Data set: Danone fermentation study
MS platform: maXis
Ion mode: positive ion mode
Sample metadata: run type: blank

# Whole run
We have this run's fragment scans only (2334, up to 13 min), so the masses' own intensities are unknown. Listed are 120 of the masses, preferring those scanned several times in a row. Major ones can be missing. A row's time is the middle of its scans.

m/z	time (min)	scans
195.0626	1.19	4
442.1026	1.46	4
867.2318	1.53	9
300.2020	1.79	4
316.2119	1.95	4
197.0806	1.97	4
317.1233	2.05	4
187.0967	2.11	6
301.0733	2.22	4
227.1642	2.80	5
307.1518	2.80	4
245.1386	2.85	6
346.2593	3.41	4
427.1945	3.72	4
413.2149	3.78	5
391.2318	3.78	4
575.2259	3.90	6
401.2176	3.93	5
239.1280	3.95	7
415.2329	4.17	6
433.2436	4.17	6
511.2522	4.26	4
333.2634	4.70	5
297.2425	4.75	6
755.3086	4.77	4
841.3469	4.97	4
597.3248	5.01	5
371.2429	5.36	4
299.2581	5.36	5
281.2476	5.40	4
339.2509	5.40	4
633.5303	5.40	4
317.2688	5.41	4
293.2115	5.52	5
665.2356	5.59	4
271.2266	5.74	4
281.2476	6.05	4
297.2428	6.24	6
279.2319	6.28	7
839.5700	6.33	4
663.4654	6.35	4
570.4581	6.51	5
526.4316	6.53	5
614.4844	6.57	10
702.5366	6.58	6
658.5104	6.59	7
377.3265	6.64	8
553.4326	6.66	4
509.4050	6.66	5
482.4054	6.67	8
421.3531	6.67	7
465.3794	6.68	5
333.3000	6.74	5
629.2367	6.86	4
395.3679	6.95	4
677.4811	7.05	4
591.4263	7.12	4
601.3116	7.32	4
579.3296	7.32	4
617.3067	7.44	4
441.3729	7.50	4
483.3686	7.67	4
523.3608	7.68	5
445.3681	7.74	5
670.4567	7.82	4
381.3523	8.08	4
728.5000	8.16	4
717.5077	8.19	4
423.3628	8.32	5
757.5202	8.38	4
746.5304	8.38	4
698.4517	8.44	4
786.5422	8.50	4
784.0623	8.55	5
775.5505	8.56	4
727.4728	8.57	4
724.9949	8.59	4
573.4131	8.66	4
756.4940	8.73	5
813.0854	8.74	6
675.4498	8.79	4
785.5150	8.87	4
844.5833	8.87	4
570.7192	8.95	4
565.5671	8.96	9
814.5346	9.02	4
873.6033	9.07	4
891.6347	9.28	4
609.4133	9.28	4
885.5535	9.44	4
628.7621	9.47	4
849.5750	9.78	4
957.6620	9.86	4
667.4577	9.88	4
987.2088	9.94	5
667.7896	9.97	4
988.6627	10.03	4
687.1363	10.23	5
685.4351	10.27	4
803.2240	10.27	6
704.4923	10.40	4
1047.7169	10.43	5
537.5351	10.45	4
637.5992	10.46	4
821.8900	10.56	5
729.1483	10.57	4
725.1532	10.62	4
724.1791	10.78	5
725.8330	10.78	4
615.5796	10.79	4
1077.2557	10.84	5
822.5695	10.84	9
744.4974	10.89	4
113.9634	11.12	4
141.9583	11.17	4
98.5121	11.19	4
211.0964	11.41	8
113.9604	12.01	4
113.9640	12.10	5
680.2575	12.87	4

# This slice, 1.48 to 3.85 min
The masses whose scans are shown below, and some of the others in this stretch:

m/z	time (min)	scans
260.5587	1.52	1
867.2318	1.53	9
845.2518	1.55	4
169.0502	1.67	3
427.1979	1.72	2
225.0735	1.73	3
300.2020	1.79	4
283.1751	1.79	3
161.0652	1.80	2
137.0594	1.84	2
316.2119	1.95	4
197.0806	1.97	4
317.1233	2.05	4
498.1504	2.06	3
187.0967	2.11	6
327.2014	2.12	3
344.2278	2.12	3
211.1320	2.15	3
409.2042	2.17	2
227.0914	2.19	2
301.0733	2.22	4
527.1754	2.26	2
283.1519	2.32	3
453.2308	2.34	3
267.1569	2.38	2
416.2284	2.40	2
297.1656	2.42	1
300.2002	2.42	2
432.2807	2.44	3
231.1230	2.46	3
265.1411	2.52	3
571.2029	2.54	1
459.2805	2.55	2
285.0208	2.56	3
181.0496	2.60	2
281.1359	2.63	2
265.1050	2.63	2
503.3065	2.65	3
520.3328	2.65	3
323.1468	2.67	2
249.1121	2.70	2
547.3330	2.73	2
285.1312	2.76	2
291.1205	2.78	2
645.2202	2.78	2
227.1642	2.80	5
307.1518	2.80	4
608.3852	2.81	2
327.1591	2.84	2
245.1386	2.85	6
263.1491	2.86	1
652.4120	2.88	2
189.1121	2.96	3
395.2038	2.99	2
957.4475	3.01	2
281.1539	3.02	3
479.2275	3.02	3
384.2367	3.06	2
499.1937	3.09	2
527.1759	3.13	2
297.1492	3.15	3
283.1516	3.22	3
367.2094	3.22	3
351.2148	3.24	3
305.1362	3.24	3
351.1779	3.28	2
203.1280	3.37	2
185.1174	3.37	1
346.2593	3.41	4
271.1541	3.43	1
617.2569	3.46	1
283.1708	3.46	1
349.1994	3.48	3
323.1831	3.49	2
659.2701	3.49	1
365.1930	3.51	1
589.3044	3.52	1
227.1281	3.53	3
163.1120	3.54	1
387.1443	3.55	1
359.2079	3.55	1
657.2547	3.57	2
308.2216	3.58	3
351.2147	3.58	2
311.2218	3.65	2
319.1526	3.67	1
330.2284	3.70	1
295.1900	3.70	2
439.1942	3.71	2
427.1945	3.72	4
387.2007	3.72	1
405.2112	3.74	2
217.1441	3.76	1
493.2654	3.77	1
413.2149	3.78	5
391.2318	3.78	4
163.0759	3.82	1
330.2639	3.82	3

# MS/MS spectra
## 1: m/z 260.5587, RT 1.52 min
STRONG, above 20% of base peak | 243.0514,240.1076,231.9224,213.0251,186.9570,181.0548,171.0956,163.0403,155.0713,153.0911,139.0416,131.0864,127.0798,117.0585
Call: No confident formula. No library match.

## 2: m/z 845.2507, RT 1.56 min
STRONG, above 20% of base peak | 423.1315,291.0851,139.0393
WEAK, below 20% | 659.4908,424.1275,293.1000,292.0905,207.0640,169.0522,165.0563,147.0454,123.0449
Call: Composition C40H45O20+; not identified further. Class: Flavonoids.
Peak assignments: 123.0449: C7H7O2+; 139.0393: C7H7O3+; 291.0851: C15H15O6+

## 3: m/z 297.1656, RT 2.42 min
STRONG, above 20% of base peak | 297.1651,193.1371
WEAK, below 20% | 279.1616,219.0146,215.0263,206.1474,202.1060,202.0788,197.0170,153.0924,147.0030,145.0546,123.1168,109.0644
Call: By mass alone: 123.1168 C9H15+. No confident formula. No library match.

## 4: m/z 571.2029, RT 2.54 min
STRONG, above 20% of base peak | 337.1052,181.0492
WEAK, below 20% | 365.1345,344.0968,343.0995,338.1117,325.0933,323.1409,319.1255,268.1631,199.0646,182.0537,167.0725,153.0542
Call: Ion C26H35O14+, likely [M+H]+ of C26H34O14; structure open.
Peak assignments: 153.0542: C8H9O3+; 181.0492: C9H9O4+; 319.1255: C10H23O11+; 325.0933: C15H17O8+

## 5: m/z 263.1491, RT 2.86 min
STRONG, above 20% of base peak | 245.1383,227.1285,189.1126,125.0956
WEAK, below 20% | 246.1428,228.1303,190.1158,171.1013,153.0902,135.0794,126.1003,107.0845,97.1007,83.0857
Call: Probably MG 9:1;O2, C12H22O6, as [M+H]+.
Peak assignments: 83.0857: C6H11+; 97.1007: C7H13+; 125.0956: C8H13O+; 153.0902: C9H13O2+; 171.1013: C9H15O3+; 189.1126: C9H17O4+; 227.1285: C12H19O4+; 245.1383: C12H21O5+

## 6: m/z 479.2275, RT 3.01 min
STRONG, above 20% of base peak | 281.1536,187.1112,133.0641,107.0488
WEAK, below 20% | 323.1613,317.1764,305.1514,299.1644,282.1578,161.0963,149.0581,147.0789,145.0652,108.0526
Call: Tentatively OCC1OC(OC(CCc2ccc(O)cc2)CC(O)CCc2ccc(O)cc2)C(O)C(O)C1O or a related isomer (C25H34O9, [M+H]+).
Peak assignments: 107.0488: C7H7O+; 133.0641: C9H9O+; 145.0652: C10H9O+; 161.0963: C11H13O+; 187.1112: C13H15O+; 281.1536: C19H21O2+; 299.1644: C19H23O3+; 317.1764: C19H25O4+
Possible structures for C25H34O9 [M+H]+ (probability): OCC1OC(OC(CCc2ccc(O)cc2)CC(O)CCc2ccc(O)cc2)C(O)C(O)C1O 32%; OCC1OC(OC(CCc2ccc(O)cc2)C(O)CCCc2ccc(O)cc2)C(O)C(O)C1O 4%; none of these 64%

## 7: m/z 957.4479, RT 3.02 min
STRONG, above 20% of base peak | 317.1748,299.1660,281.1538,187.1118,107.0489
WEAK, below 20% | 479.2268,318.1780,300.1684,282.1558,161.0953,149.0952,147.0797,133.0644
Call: Elutes with scan 6, and together they fit one molecule, C25H34O9, as [M+H]+ there and [2M+H]+ here. The ion is then C50H69O18+.
Peak assignments: 107.0489: C7H7O+; 133.0644: C9H9O+; 147.0797: C10H11O+; 161.0953: C11H13O+; 187.1118: C13H15O+; 281.1538: C19H21O2+; 299.1660: C19H23O3+; 317.1748: C19H25O4+; 479.2268: C25H35O9+

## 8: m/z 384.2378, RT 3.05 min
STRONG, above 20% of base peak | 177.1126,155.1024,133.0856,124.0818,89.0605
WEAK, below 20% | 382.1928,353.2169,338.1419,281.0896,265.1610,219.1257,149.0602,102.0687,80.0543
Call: Composition C20H34NO6+; not identified further.
Peak assignments: 89.0605: C4H9O2+; 133.0856: C6H13O3+; 149.0602: C9H9O2+; 177.1126: C8H17O4+

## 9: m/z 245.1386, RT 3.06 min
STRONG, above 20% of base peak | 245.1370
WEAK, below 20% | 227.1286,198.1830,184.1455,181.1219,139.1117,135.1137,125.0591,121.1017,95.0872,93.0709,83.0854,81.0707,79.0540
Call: This mass peaks at the same time as that of scan 5, and the two masses fit one molecule, C12H22O6, as [M+H]+ there and [M+H-H2O]+ here. So this ion is probably C12H21O5+.
Peak assignments: 79.0540: C6H7+; 81.0707: C6H9+; 83.0854: C6H11+; 93.0709: C7H9+; 121.1017: C9H13+; 125.0591: C7H9O2+; 139.1117: C9H15O+; 181.1219: C11H17O2+; 227.1286: C12H19O4+; 245.1370: C12H21O5+ precursor
Possible structures for C12H20O5 [M+H]+ (probability): 5-oxododecanedioic acid, O=C(O)CCCCCCC(=O)CCCC(=O)O (in silico) 5%; 4-Oxododecanedioic acid, O=C(O)CCCCCCCC(=O)CCC(=O)O 4%; O=C(O)CCCCCCCC1OC(=O)CC1O 4%; none of these 87%

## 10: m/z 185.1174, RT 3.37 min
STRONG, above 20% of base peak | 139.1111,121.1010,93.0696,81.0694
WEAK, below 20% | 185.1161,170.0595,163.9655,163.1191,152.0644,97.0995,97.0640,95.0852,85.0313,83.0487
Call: Ion C10H17O3+, likely [M+H]+ of C10H16O3; structure open.
Peak assignments: 81.0694: C6H9+; 83.0487: C5H7O+; 93.0696: C7H9+; 95.0852: C7H11+; 97.0640: C6H9O+; 121.1010: C9H13+; 139.1111: C9H15O+; 185.1161: C10H17O3+ precursor

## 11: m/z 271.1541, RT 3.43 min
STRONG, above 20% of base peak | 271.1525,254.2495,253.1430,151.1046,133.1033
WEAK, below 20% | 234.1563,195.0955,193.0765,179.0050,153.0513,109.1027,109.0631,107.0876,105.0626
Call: Best ion formula, uncertain: C14H23O5+. This spectrum alone may not be enough to confirm it. Some main peaks are unassigned, so the spectrum may be mixed.

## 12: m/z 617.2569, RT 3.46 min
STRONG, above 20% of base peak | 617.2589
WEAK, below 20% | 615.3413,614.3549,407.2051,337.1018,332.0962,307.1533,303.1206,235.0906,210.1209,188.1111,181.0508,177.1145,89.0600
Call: Best ion formula, uncertain: C30H42NaO12+. This scan alone may not settle the call.

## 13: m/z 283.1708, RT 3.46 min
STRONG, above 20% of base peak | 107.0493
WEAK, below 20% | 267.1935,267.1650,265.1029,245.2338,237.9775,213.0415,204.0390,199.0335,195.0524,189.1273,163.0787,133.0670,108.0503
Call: Best ion formula, uncertain: C19H23O2+. This scan alone may not settle the call.
Peak assignments: 107.0493: C7H7O+; 189.1273: C13H17O+

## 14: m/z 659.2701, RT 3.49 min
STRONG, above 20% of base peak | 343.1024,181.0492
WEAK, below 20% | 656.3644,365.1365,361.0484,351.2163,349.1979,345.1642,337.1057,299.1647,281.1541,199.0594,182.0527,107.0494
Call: Ion C34H43O13+, likely [M+H]+ of C34H42O13; structure open.
Peak assignments: 107.0494: C7H7O+; 181.0492: C9H9O4+; 199.0594: C9H11O5+; 281.1541: C19H21O2+; 299.1647: C19H23O3+; 337.1057: C20H17O5+; 343.1024: C15H19O9+; 345.1642: C27H21+; 351.2163: C20H31O5+; 365.1365: C22H21O5+
Possible structures for C34H42O13 [M+H]+ (probability): COc1cc(C(=O)OCC2OC(OC(CCc3ccc(O)cc3)CC(O)CCc3ccc(O)cc3)C(O)C(O)C2O)cc(OC)c1O (in silico) 13%; none of these 87%

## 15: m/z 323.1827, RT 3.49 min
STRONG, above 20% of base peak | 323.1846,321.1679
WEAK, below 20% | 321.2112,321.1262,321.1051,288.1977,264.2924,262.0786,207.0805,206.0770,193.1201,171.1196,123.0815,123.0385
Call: By mass alone: 123.0815 C8H11O+. No confident formula. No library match.

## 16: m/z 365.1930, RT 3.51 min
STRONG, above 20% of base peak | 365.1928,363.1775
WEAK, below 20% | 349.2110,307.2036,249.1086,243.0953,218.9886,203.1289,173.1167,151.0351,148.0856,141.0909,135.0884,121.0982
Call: Best ion formula, uncertain: C18H30NaO6+. This scan alone may not settle the call.

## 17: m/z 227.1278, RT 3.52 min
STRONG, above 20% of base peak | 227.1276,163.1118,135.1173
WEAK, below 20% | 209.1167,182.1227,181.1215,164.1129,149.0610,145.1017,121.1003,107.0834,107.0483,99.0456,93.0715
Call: Ion C12H19O4+, likely [M+H]+ of C12H18O4; structure open. This scan alone may not settle the call.
Peak assignments: 107.0483: C7H7O+; 135.1173: C10H15+; 145.1017: C11H13+; 163.1118: C11H15O+; 181.1215: C11H17O2+; 209.1167: C12H17O3+; 227.1276: C12H19O4+ precursor

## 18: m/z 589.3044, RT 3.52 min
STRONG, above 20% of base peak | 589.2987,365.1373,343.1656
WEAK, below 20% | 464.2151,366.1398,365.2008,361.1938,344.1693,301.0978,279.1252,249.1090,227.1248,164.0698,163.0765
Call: Ion C33H41N4O6+, likely [M+H]+ of C33H40N4O6; structure open. Class: Tetrapyrroles and derivatives. This scan alone may not settle the call.
Peak assignments: 163.0765: C10H11O2+; 227.1248: C7H19N2O6+; 249.1090: C9H17N2O6+; 279.1252: C16H15N4O+; 301.0978: C19H13N2O2+; 343.1656: C19H23N2O4+; 361.1938: C28H25+; 365.2008: C26H25N2+; 589.2987: C33H41N4O6+ precursor
Possible structures for C33H40N4O6 [M+H]+ (probability): C=CC1=C(C)C(CC2=NC(=Cc3[nH]c(CC4NC(=O)C(C)=C4CC)c(C)c3CCC(=O)O)C(CCC(=O)O)=C2C)NC1=O 47%; none of these 53%

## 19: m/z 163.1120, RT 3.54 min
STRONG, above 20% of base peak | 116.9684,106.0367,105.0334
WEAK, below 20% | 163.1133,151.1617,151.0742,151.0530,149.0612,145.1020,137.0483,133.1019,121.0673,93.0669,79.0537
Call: Ion C11H15O+, likely [M+H]+ of C11H14O; structure open.
Peak assignments: 79.0537: C6H7+; 105.0334: C7H5O+; 133.1019: C10H13+; 145.1020: C11H13+; 163.1133: C11H15O+ precursor
Possible structures for C11H14O [M+H]+ (probability): 3-butan-2-yl-3H-cyclopenta[c]furan, CCC(C)C1OC=C2C=CC=C21 14%; 2-[(1R)-cyclohepta-2,5-dien-1-yl]-3-ethenyloxirane, C=CC1OC1C1C=CCC=CC1 7%; CC(C)c1ccc(CC=O)cc1 6%; none of these 73%

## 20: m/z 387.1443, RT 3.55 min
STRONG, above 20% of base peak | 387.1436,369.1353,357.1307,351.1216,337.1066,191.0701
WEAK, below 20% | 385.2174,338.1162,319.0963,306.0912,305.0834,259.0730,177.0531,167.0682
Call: Best ion formula, uncertain: C21H23O7+.
Peak assignments: 191.0701: C11H11O3+; 319.0963: C20H15O4+; 337.1066: C20H17O5+; 338.1162: C20H18O5+•; 351.1216: C21H19O5+; 369.1353: C21H21O6+; 387.1436: C21H23O7+ precursor
Possible structures for C21H22O7 [M+H]+ (probability): COc1cc(C2Oc3c(OC)cc(C=CC=O)cc3C2CO)cc(OC)c1O 20%; none of these 80%

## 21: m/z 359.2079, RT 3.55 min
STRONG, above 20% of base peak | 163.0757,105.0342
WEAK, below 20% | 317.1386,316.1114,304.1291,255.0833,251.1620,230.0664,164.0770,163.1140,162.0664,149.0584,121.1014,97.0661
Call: By mass alone: 121.1014 C9H13+. No confident formula. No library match.

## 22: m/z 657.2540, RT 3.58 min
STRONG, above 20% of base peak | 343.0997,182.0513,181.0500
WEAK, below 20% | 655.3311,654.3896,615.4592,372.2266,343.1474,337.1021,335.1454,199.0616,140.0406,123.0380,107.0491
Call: Best ion formula, uncertain: C34H41O13+.
Peak assignments: 107.0491: C7H7O+; 181.0500: C9H9O4+; 343.1474: C27H19+

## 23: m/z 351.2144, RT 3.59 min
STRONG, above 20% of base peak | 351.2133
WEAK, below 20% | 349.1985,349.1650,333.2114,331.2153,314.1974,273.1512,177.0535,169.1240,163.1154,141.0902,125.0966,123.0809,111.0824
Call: By mass alone: 125.0966 C8H13O+, 123.0809 C8H11O+. No confident formula. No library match.

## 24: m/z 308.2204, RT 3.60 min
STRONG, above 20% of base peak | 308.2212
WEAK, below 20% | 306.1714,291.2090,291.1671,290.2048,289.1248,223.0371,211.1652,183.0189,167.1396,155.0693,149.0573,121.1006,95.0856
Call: Best ion formula, uncertain: C18H30NO3+. This scan alone may not settle the call.

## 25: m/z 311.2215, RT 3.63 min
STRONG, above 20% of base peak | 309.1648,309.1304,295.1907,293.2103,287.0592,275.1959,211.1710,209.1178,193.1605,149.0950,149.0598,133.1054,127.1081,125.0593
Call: Ion C18H31O4+, likely [M+H]+ of C18H30O4; structure open.

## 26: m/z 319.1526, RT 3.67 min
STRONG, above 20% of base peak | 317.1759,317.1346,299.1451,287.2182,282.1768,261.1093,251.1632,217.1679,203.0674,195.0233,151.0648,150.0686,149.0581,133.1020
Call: By mass alone: 133.1020 C10H13+. No confident formula. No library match.

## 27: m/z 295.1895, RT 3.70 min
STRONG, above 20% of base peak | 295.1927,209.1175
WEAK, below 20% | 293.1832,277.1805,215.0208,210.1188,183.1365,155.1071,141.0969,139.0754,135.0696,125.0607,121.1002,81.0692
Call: Losses from the precursor: H2O to 277.1805. Ranked ion formulas (unconfirmed): C17H27O4+, score 0.93. The first would be C17H26O4 as [M+H]+. Assuming C17H27O4+: assigned product ions: 277.1805 C17H25O3+, 209.1175 C12H17O3+, 155.1071 C9H15O2+, 139.0754 C8H11O2+, 125.0607 C7H9O2+, 81.0692 C6H9+. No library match.

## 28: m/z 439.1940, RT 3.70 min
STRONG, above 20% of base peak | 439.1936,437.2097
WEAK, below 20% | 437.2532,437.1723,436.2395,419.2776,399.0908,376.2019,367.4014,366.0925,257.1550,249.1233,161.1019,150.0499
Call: No confident formula. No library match.

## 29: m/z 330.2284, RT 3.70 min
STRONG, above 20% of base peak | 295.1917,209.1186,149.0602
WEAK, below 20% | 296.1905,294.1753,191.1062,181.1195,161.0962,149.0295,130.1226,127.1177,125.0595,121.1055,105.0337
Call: Best ion formula, uncertain: C17H32NO5+.
Peak assignments: 105.0337: C7H5O+; 125.0595: C7H9O2+; 149.0602: C9H9O2+; 161.0962: C11H13O+; 295.1917: C17H27O4+

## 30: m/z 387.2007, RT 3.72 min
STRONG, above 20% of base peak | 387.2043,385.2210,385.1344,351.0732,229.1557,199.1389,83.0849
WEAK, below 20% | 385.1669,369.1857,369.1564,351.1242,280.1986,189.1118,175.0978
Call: Composition C19H31O8+; not identified further. This ion alone may not settle the call. Some main peaks are unassigned, so the spectrum may be mixed.

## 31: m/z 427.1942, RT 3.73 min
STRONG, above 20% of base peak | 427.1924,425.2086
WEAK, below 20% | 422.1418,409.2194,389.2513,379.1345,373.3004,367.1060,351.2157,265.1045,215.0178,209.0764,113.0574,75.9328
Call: Composition C19H32NaO9+; not identified further. This ion alone may not settle the call.

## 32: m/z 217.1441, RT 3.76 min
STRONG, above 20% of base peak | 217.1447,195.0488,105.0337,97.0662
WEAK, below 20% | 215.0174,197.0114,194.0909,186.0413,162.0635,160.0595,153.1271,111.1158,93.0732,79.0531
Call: Best ion formula, uncertain: C11H21O4+.

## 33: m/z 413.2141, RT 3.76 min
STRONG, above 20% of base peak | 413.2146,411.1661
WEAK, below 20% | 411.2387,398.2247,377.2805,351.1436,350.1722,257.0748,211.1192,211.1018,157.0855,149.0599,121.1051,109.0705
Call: Best ion formula, uncertain: C20H30N4NaO4+. This ion alone may not settle the call.

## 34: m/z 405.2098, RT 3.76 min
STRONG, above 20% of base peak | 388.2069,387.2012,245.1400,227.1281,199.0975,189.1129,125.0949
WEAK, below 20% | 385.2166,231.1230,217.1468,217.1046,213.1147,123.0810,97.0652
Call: Best ion formula, uncertain: C19H33O9+.
Peak assignments: 97.0652: C6H9O+; 123.0810: C8H11O+; 189.1129: C9H17O4+; 199.0975: C10H15O4+; 227.1281: C12H19O4+; 231.1230: C11H19O5+; 245.1400: C12H21O5+; 387.2012: C19H31O8+

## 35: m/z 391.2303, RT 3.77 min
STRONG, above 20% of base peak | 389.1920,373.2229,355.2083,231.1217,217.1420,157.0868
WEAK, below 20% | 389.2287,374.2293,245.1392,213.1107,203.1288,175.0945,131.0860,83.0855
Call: Best ion formula, uncertain: C19H35O8+.
Peak assignments: 83.0855: C6H11+; 131.0860: C10H11+; 157.0868: C8H13O3+; 203.1288: C10H19O4+; 231.1217: C11H19O5+; 245.1392: C12H21O5+; 373.2229: C19H33O7+

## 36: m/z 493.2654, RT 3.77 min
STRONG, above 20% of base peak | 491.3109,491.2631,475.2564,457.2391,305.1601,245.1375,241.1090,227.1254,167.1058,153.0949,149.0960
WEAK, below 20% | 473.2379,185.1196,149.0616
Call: Losses from the precursor: H2O to 475.2564. No confident formula. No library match.

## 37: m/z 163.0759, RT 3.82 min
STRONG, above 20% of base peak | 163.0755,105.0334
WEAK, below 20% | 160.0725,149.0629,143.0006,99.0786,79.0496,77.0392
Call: Best ion formula, uncertain: C10H11O2+. May be an in-source fragment.
Peak assignments: 105.0334: C7H5O+; 163.0755: C10H11O2+ precursor

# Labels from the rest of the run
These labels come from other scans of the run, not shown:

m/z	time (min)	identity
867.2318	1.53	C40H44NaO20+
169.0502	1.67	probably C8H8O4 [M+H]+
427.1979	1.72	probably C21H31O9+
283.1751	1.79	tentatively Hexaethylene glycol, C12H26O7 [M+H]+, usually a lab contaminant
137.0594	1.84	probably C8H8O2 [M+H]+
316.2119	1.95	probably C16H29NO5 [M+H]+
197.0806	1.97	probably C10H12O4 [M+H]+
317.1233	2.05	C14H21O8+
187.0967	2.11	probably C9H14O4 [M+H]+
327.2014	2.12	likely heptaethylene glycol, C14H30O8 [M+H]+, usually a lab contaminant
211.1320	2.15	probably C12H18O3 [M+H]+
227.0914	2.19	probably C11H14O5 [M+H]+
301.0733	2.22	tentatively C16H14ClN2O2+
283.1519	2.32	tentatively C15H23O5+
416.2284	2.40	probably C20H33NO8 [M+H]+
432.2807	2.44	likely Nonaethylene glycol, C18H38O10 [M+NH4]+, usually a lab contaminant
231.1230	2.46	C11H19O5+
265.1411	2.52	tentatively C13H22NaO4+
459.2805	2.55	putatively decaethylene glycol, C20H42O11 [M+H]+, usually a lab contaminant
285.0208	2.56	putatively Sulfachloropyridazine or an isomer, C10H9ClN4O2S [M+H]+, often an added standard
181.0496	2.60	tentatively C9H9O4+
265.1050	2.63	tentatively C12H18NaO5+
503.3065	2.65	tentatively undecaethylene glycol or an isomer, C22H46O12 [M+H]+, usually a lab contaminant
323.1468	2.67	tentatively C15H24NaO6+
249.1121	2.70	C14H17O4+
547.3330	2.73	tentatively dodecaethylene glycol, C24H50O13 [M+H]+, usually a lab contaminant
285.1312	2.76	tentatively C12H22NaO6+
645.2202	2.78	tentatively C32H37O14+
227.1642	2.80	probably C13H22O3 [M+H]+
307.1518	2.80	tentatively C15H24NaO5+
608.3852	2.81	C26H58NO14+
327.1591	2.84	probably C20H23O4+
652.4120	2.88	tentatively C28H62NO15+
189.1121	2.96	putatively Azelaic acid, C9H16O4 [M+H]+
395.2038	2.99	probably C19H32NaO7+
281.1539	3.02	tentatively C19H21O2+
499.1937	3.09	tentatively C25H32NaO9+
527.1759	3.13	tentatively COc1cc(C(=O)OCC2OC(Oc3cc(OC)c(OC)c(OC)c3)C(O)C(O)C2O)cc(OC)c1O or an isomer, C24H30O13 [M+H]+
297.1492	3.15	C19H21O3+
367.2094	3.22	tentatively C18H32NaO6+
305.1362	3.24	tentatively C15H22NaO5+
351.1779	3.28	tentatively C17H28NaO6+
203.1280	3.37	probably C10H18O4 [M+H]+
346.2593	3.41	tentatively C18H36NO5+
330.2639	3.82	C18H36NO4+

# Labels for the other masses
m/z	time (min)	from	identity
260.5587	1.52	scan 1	unknown
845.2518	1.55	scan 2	C40H45O20+
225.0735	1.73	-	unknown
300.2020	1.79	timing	probably [M+NH4]+ of the molecule that gives 283.1751 (tentatively Hexaethylene glycol), usually a lab contaminant
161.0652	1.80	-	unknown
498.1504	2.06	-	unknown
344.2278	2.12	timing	probably [M+NH4]+ of the molecule that gives 327.2014 (likely heptaethylene glycol), usually a lab contaminant
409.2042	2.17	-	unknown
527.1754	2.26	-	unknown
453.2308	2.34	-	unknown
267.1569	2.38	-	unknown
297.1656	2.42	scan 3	unknown
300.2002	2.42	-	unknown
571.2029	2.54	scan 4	probably C26H34O14 [M+H]+
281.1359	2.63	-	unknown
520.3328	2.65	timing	probably [M+NH4]+ of the molecule that gives 503.3065 (tentatively undecaethylene glycol or an isomer), usually a lab contaminant
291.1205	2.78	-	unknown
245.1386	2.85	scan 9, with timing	probably [M+H-H2O]+ of the molecule that gives 263.1491 (likely MG 9:1;O2)
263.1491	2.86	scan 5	likely MG 9:1;O2, C12H22O6 [M+H]+
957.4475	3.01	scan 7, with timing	probably [2M+H]+ of the molecule that gives 479.2275 (C25H34O9)
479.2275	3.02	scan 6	tentatively OCC1OC(OC(CCc2ccc(O)cc2)CC(O)CCc2ccc(O)cc2)C(O)C(O)C1O or an isomer, C25H34O9 [M+H]+
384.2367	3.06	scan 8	C20H34NO6+
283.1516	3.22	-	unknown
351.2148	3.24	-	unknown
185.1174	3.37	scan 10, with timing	probably [M+H-H2O]+ of the molecule that gives 203.1280 (C10H18O4)
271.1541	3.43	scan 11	tentatively C14H23O5+ (the spectrum may be mixed)
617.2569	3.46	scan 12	tentatively C30H42NaO12+
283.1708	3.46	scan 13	tentatively C19H23O2+
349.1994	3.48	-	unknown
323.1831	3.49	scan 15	unknown
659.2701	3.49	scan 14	probably C34H42O13 [M+H]+
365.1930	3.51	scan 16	tentatively C18H30NaO6+
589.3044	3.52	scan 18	probably C33H40N4O6 [M+H]+
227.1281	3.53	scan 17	probably C12H18O4 [M+H]+
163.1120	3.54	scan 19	probably C11H14O [M+H]+
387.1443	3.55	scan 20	tentatively C21H23O7+
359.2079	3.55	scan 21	unknown
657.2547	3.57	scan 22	tentatively C34H41O13+
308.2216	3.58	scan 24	tentatively C18H30NO3+
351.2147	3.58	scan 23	unknown
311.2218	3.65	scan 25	probably C18H30O4 [M+H]+
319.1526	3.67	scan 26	unknown
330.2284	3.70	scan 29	tentatively C17H32NO5+
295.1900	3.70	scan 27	unknown
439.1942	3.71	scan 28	unknown
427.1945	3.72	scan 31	probably C19H32NaO9+
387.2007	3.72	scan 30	probably C19H31O8+ (the spectrum may be mixed)
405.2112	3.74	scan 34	tentatively C19H33O9+
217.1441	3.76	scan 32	tentatively C11H21O4+
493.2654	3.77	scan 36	unknown
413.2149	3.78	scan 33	tentatively C20H30N4NaO4+
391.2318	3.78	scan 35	tentatively C19H35O8+
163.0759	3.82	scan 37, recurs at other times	tentatively C10H11O2+ (perhaps background, or a peak's tail)

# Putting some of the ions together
- At 1.79 min, 2 masses probably come from one molecule, tentatively Hexaethylene glycol (C12H26O7), usually a lab contaminant: 283.1751 [M+H]+ and 300.2020 [M+NH4]+.
- At 2.12 min, 2 masses probably come from one molecule, likely heptaethylene glycol (C14H30O8), usually a lab contaminant: 327.2014 [M+H]+ and 344.2278 [M+NH4]+.
- At 2.65 min, 2 masses probably come from one molecule, tentatively undecaethylene glycol or an isomer (C22H46O12), usually a lab contaminant: 503.3065 [M+H]+ and 520.3328 [M+NH4]+.
- At 2.86 min, 2 masses probably come from one molecule, likely MG 9:1;O2 (C12H22O6): 263.1491 [M+H]+ and 245.1386 [M+H-H2O]+.
- At 3.02 min, 2 masses probably come from one molecule, tentatively OCC1OC(OC(CCc2ccc(O)cc2)CC(O)CCc2ccc(O)cc2)C(O)C(O)C1O or an isomer (C25H34O9): 479.2275 [M+H]+ and 957.4475 [2M+H]+.
- At 3.37 min, 2 masses probably come from one molecule, C10H18O4: 203.1280 [M+H]+ and 185.1174 [M+H-H2O]+.